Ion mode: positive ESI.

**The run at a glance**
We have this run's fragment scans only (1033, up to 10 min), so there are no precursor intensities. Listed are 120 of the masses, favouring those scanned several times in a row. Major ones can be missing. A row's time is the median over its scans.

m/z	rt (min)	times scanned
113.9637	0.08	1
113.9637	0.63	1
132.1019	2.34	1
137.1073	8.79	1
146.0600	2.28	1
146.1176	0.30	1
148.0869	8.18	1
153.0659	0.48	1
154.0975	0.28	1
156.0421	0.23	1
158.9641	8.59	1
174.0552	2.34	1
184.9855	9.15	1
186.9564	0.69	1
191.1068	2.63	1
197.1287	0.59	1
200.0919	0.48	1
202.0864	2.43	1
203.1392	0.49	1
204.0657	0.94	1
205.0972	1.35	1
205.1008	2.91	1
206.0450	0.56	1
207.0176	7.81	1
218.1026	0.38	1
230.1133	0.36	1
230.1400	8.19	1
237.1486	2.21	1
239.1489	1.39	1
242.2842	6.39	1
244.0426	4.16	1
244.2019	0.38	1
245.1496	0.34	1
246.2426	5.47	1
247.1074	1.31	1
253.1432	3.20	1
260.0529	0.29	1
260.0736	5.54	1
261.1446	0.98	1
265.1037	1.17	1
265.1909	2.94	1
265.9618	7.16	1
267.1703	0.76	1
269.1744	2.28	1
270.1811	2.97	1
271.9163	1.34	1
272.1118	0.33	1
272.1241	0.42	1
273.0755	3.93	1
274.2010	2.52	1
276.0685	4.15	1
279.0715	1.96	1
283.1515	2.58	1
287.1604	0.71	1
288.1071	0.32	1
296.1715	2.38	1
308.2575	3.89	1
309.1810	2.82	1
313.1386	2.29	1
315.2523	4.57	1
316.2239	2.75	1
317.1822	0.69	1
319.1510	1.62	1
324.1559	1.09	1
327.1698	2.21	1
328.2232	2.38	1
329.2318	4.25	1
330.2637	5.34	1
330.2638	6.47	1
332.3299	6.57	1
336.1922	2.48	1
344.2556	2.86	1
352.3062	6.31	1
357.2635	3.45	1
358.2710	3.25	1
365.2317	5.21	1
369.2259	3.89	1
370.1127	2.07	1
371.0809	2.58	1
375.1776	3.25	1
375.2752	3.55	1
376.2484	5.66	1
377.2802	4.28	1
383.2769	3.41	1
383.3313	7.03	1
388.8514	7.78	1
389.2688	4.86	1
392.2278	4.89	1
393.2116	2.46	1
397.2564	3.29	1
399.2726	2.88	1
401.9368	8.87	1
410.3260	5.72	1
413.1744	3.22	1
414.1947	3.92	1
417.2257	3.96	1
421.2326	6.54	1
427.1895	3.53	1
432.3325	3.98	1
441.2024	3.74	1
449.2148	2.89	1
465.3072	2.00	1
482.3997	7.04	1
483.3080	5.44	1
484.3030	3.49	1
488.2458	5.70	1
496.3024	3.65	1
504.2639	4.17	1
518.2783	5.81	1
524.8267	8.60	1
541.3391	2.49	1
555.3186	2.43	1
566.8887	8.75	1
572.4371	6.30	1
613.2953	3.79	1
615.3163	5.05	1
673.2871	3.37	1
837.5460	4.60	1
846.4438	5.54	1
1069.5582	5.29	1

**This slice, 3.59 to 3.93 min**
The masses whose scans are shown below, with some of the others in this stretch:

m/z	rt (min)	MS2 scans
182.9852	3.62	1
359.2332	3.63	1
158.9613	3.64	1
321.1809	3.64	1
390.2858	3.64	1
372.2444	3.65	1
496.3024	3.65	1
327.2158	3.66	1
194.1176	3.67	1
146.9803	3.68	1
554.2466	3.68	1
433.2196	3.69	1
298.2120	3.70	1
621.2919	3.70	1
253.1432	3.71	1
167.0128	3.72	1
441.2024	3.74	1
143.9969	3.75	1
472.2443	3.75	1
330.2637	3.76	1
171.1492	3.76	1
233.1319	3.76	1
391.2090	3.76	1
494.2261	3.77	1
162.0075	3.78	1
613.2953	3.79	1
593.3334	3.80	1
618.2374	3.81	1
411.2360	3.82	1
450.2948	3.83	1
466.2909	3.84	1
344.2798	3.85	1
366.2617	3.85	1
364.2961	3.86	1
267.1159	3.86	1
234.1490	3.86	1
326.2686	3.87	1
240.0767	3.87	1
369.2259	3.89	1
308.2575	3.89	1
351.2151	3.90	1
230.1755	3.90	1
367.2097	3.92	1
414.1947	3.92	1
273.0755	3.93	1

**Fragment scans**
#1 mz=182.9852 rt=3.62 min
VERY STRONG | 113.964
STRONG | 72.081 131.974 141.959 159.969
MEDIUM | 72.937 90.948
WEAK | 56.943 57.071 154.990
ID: Likely inorganic or metal-containing ion.

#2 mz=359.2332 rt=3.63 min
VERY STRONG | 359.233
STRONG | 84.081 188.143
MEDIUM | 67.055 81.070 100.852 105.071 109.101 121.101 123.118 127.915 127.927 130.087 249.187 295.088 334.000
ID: Ion formula probably C21H31N2O3+.
Assigned peaks:
- m/z 359.233 C21H31N2O3+ (precursor)
- m/z 188.143 C13H18N+
- m/z 130.087 C6H12NO2+
- m/z 123.118 C9H15+
- m/z 121.101 C9H13+
- m/z 109.101 C8H13+
- m/z 105.071 C8H9+
- m/z 84.081 C5H10N+
- m/z 81.070 C6H9+
- m/z 67.055 C5H7+

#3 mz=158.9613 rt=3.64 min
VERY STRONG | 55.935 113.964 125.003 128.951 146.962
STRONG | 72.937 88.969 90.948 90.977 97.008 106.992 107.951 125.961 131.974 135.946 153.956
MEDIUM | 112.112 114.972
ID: Likely salt cluster ion.

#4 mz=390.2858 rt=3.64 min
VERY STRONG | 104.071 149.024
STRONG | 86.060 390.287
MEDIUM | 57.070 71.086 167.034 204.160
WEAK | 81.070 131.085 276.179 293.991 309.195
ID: Ion formula probably C20H40NO6+. A better scan would help confirm this.
Assigned peaks:
- m/z 390.287 C20H40NO6+ (precursor)
- m/z 204.160 C10H22NO3+
- m/z 167.034 C8H7O4+
- m/z 149.024 C8H5O3+
- m/z 71.086 C5H11+
- m/z 57.070 C4H9+

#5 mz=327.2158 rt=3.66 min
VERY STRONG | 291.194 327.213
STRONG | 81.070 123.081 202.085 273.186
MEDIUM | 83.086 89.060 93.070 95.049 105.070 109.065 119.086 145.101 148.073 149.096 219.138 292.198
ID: Neutral losses: 2 H2O to 291.194. Fragments with one fitting formula: 149.096 C10H13O+, 145.101 C11H13+, 123.081 C8H11O+, 119.086 C9H11+, 105.070 C8H9+, 95.049 C6H7O+, 93.070 C7H9+, 89.060 C4H9O2+, 83.086 C6H11+, 81.070 C6H9+.

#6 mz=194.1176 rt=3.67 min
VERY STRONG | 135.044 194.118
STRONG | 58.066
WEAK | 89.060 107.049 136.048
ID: [M]+ of C11H16NO2; best candidate, uncertain: (4-carboxyphenyl)methyl-trimethylazanium, C[N+](C)(C)Cc1ccc(C(=O)O)cc1.
Assigned peaks:
- m/z 194.118 C11H16NO2+ (precursor)
- m/z 135.044 C8H7O2+
- m/z 107.049 C7H7O+
- m/z 58.066 C3H8N+
Chance of each structure for C11H16NO2 [M]+:
- (4-carboxyphenyl)methyl-trimethylazanium, C[N+](C)(C)Cc1ccc(C(=O)O)cc1 0.58
- (3-carboxyphenyl)methyl-trimethylazanium, C[N+](C)(C)Cc1cccc(C(=O)O)c1 0.06
- not listed 0.36

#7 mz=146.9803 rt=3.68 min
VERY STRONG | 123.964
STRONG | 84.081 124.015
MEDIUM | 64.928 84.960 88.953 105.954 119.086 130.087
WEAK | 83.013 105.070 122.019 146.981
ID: Likely inorganic or metal-containing ion. A better scan would help confirm this.

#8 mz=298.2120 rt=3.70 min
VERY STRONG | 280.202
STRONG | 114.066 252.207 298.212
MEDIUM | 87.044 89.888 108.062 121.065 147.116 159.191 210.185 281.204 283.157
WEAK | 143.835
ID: Formula only (level 4): C15H27N3O3, [M+H]+.
Assigned peaks:
- m/z 298.212 C15H28N3O3+ (precursor)
- m/z 280.202 C15H26N3O2+
- m/z 252.207 C14H26N3O+
- m/z 210.185 C13H24NO+
- m/z 147.116 C11H15+
- m/z 121.065 C8H9O+
- m/z 114.066 C4H8N3O+
- m/z 87.044 C4H7O2+

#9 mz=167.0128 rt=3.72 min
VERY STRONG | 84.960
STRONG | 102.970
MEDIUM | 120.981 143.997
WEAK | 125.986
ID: Likely inorganic or metal-containing ion.

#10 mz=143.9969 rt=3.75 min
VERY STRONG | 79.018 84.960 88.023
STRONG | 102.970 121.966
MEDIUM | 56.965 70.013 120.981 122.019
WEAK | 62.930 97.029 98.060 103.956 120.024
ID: Likely inorganic or metal-containing ion. A better scan would help confirm this.

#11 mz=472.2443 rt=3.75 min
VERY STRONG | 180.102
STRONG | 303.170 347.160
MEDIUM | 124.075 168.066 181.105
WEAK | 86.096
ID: Ion formula probably C25H34N3O6+. This ion alone may not settle the call.
Assigned peaks:
- m/z 347.160 C18H23N2O5+
- m/z 303.170 C17H23N2O3+
- m/z 180.102 C10H14NO2+
- m/z 168.066 C8H10NO3+
- m/z 124.075 C7H10NO+

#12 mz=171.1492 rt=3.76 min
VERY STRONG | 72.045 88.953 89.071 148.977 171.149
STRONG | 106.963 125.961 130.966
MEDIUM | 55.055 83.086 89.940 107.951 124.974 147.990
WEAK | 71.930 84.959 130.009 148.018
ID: Ion C9H19N2O+, likely [M+H]+ of C9H18N2O; structure open. Some main peaks are unassigned, so the spectrum may be mixed.

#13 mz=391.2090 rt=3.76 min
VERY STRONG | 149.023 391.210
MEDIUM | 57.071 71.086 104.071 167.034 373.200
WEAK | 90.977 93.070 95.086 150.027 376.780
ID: Ion C20H32NaO6+, likely [M+Na]+ of C20H32O6; structure open. A better scan would help confirm this.
Assigned peaks:
- m/z 391.210 C20H32NaO6+ (precursor)
- m/z 373.200 C20H30NaO5+
- m/z 167.034 C8H7O4+
- m/z 149.023 C8H5O3+
- m/z 71.086 C5H11+
- m/z 57.071 C4H9+

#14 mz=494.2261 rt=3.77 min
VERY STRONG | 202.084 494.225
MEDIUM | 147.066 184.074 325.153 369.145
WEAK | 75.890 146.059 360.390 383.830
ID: Ion formula probably C25H33N3NaO6+. This ion alone may not settle the call.
Assigned peaks:
- m/z 494.225 C25H33N3NaO6+ (precursor)
- m/z 325.153 C17H22N2NaO3+
- m/z 202.084 C10H13NNaO2+
- m/z 147.066 C6H11O4+

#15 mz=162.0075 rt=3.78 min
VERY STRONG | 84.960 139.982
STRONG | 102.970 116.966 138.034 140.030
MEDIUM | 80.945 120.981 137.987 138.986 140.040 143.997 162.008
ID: Likely inorganic or metal-containing ion.

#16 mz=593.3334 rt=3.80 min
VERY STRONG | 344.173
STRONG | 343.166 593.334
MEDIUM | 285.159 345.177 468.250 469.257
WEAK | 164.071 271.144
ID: Ion C33H45N4O6+, likely [M+H]+ of C33H44N4O6; structure open.
Assigned peaks:
- m/z 593.334 C33H45N4O6+ (precursor)
- m/z 468.250 C26H34N3O5+
- m/z 344.173 C19H24N2O4+•
- m/z 343.166 C19H23N2O4+
- m/z 285.159 C17H21N2O2+
Chance of each structure for C33H44N4O6 [M+H]+:
- CCC1=C(C)C(Cc2[nH]c(C=C3N=C(CC4NC(=O)C(C)C4CC)C(C)=C3CCC(=O)O)c(CCC(=O)O)c2C)NC1=O (in silico) 0.16
- not listed 0.84

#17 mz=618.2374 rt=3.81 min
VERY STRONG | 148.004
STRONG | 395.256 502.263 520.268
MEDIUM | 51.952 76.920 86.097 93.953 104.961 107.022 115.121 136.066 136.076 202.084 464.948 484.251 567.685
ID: [M+Na]+ of C26H45NO10S2; a weak lead is 3-Sulfocholyltaurine, CC(CCC(=O)NCCS(=O)(=O)O)C1CCC2C3C(O)CC4CC(OS(=O)(=O)O)CCC4(C)C3CC(O)C12C or something close to it.
Assigned peaks:
- m/z 202.084 C10H13NNaO2+
- m/z 148.004 C2H7NNaO3S+
- m/z 136.076 C8H10NO+
- m/z 86.097 C5H12N+
Chance of each structure for C26H45NO10S2 [M+Na]+:
- 3-Sulfocholyltaurine, CC(CCC(=O)NCCS(=O)(=O)O)C1CCC2C3C(O)CC4CC(OS(=O)(=O)O)CCC4(C)C3CC(O)C12C 0.13
- CC(CCC(=O)NCCS(=O)(=O)O)C1CCC2C3C(OS(=O)(=O)O)CC4CC(O)CCC4(C)C3CC(O)C12C 0.09
- CC(CCC(=O)NCCS(=O)(=O)O)C1CCC2C3C(OS(=O)(=O)O)C(O)C4CC(O)CCC4(C)C3CCC12C 0.07
- not listed 0.71

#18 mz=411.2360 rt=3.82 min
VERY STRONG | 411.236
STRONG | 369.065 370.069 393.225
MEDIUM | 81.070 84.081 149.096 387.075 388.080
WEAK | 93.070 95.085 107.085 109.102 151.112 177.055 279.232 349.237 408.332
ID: Neutral losses: H2O to 393.225. Fragments with one fitting formula: 151.112 C10H15O+, 149.096 C10H13O+, 109.102 C8H13+, 107.085 C8H11+, 95.085 C7H11+, 93.070 C7H9+, 84.081 C5H10N+, 81.070 C6H9+.

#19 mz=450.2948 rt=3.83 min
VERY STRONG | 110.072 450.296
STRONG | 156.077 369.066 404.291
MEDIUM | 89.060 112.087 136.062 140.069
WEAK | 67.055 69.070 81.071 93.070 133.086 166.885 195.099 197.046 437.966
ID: Ion C24H40N3O5+, likely [M+H]+ of C24H39N3O5; structure open. A better scan would help confirm this.
Assigned peaks:
- m/z 450.296 C24H40N3O5+ (precursor)
- m/z 404.291 C23H38N3O3+
- m/z 156.077 C6H10N3O2+
- m/z 112.087 C5H10N3+
- m/z 110.072 C5H8N3+
- m/z 93.070 C7H9+
- m/z 81.071 C6H9+
- m/z 69.070 C5H9+
- m/z 67.055 C5H7+

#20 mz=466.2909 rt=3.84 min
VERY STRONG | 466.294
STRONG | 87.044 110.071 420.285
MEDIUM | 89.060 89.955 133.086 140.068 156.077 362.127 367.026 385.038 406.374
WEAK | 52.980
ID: Formula candidates: C24H40N3O6+, score 0.76. The first would be C24H39N3O6 as [M+H]+. Assuming C24H40N3O6+: peaks explained: 420.285 C23H38N3O4+, 156.077 C6H10N3O2+, 110.071 C5H8N3+, 87.044 C4H7O2+. Neutral losses: CH2O2 to 420.285.

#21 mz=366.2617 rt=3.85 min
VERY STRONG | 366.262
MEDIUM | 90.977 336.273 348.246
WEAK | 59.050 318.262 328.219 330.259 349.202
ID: Ion formula probably C19H37NNaO4+. A better scan would help confirm this.

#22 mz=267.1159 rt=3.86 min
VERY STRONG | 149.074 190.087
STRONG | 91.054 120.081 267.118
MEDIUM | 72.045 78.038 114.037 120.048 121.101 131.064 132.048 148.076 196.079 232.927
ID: [M+H]+ of C13H18N2O2S; best candidate, uncertain: 3-[(2-phenylacetyl)amino]-N-(2-sulfanylethyl)propanamide, O=C(CCNC(=O)Cc1ccccc1)NCCS.
Assigned peaks:
- m/z 267.118 C13H19N2O2S+ (precursor)
- m/z 196.079 C10H14NOS+
- m/z 190.087 C11H12NO2+
- m/z 149.074 C5H13N2OS+
- m/z 148.076 C9H10NO+
- m/z 132.048 C5H10NOS+
- m/z 131.064 C5H11N2S+
- m/z 121.101 C9H13+
- m/z 120.081 C8H10N+
- m/z 120.048 C4H10NOS+
- m/z 114.037 C5H8NS+
- m/z 91.054 C7H7+
- m/z 78.038 C2H8NS+
- m/z 72.045 C3H6NO+
Chance of each structure for C13H18N2O2S [M+H]+:
- 3-[(2-phenylacetyl)amino]-N-(2-sulfanylethyl)propanamide, O=C(CCNC(=O)Cc1ccccc1)NCCS 0.65
- not listed 0.35

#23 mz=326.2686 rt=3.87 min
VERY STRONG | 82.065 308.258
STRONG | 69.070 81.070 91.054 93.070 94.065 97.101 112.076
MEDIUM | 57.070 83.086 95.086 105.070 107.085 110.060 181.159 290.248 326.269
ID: Tentatively the lipid SPB 19:3;O3 (C19H35NO3, [M+H]+).
Assigned peaks:
- m/z 326.269 C19H36NO3+ (precursor)
- m/z 308.258 C19H34NO2+
- m/z 290.248 C19H32NO+
- m/z 181.159 C12H21O+
- m/z 112.076 C6H10NO+
- m/z 110.060 C6H8NO+
- m/z 107.085 C8H11+
- m/z 105.070 C8H9+
- m/z 97.101 C7H13+
- m/z 95.086 C7H11+
- m/z 94.065 C6H8N+
- m/z 93.070 C7H9+
- m/z 91.054 C7H7+
- m/z 83.086 C6H11+
- m/z 82.065 C5H8N+
- m/z 81.070 C6H9+
- m/z 69.070 C5H9+
- m/z 57.070 C4H9+

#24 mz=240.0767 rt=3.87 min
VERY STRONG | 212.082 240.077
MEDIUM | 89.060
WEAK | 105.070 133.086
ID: Ion C13H10N3O2+, likely [M+H]+ of C13H9N3O2; structure open.
Assigned peaks:
- m/z 240.077 C13H10N3O2+ (precursor)
- m/z 212.082 C12H10N3O+

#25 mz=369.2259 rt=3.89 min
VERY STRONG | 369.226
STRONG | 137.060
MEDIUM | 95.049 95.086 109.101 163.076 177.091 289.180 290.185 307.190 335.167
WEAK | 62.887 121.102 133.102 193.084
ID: Formula candidates: C20H33O6+, score 0.23. Fragments with one fitting formula: 133.102 C10H13+, 121.102 C9H13+, 109.101 C8H13+, 95.086 C7H11+, 95.049 C6H7O+.

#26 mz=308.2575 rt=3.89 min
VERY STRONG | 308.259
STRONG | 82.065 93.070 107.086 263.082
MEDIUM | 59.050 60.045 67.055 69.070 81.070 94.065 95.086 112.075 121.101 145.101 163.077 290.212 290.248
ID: Elutes with scan 23, and the two masses fit one molecule, C19H35NO3, as [M+H]+ there and [M+H-H2O]+ here. The ion is then C19H34NO2+.
Assigned peaks:
- m/z 308.259 C19H34NO2+ (precursor)
- m/z 290.248 C19H32NO+
- m/z 145.101 C11H13+
- m/z 121.101 C9H13+
- m/z 107.086 C8H11+
- m/z 95.086 C7H11+
- m/z 93.070 C7H9+
- m/z 81.070 C6H9+
- m/z 69.070 C5H9+
- m/z 67.055 C5H7+
- m/z 59.050 C3H7O+

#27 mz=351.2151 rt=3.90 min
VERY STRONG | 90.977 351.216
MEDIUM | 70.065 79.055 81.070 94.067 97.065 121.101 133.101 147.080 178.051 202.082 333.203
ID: Ion formula probably C20H31O5+. A better scan would help confirm this.

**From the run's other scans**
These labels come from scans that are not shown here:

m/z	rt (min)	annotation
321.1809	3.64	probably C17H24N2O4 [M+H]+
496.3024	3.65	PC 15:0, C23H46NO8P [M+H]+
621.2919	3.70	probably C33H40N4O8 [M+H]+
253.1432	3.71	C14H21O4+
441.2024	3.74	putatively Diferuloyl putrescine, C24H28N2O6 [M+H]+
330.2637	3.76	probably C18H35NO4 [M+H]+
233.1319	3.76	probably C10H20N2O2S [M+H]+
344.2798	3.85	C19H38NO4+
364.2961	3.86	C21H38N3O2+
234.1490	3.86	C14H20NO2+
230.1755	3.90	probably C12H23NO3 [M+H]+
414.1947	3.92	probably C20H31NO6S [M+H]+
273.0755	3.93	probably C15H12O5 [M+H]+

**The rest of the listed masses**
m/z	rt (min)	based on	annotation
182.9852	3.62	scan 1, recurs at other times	probably an inorganic or metal-containing ion (perhaps background, or a peak's tail)
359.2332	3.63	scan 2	tentatively C21H31N2O3+
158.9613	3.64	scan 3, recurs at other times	probably a salt cluster ion (perhaps background, or a peak's tail)
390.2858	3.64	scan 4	tentatively C20H40NO6+
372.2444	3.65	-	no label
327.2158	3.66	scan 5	no label
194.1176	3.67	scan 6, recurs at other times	tentatively (4-carboxyphenyl)methyl-trimethylazanium, C11H16NO2 [M]+, usually a lab contaminant (perhaps background, or a peak's tail)
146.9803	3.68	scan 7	probably an inorganic or metal-containing ion
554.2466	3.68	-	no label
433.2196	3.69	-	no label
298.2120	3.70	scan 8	probably C15H27N3O3 [M+H]+
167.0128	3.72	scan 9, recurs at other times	probably an inorganic or metal-containing ion (perhaps background, or a peak's tail)
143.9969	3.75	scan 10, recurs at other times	probably an inorganic or metal-containing ion (perhaps background, or a peak's tail)
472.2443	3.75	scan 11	tentatively C25H34N3O6+
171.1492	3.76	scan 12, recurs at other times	probably C9H18N2O [M+H]+ (the spectrum may be mixed) (perhaps background, or a peak's tail)
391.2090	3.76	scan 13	probably C20H32O6 [M+Na]+
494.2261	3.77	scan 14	tentatively C25H33N3NaO6+
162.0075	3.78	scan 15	probably an inorganic or metal-containing ion
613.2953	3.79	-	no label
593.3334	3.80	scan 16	probably C33H44N4O6 [M+H]+
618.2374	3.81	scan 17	tentatively 3-Sulfocholyltaurine or an isomer, C26H45NO10S2 [M+Na]+
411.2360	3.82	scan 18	no label
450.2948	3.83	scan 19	probably C24H39N3O5 [M+H]+
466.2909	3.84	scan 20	no label
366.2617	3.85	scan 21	tentatively C19H37NNaO4+
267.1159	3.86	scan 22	tentatively 3-[(2-phenylacetyl)amino]-N-(2-sulfanylethyl)propanamide, C13H18N2O2S [M+H]+
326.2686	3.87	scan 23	tentatively SPB 19:3;O3, C19H35NO3 [M+H]+
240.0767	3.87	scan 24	probably C13H9N3O2 [M+H]+
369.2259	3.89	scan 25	no label
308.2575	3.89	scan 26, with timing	probably [M+H-H2O]+ of the molecule that gives 326.2686 (tentatively SPB 19:3;O3)
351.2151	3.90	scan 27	tentatively C20H31O5+
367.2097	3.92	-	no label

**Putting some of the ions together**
- At 3.87 min, 2 masses probably come from one molecule, tentatively SPB 19:3;O3 (C19H35NO3): 326.2686 [M+H]+ and 308.2575 [M+H-H2O]+.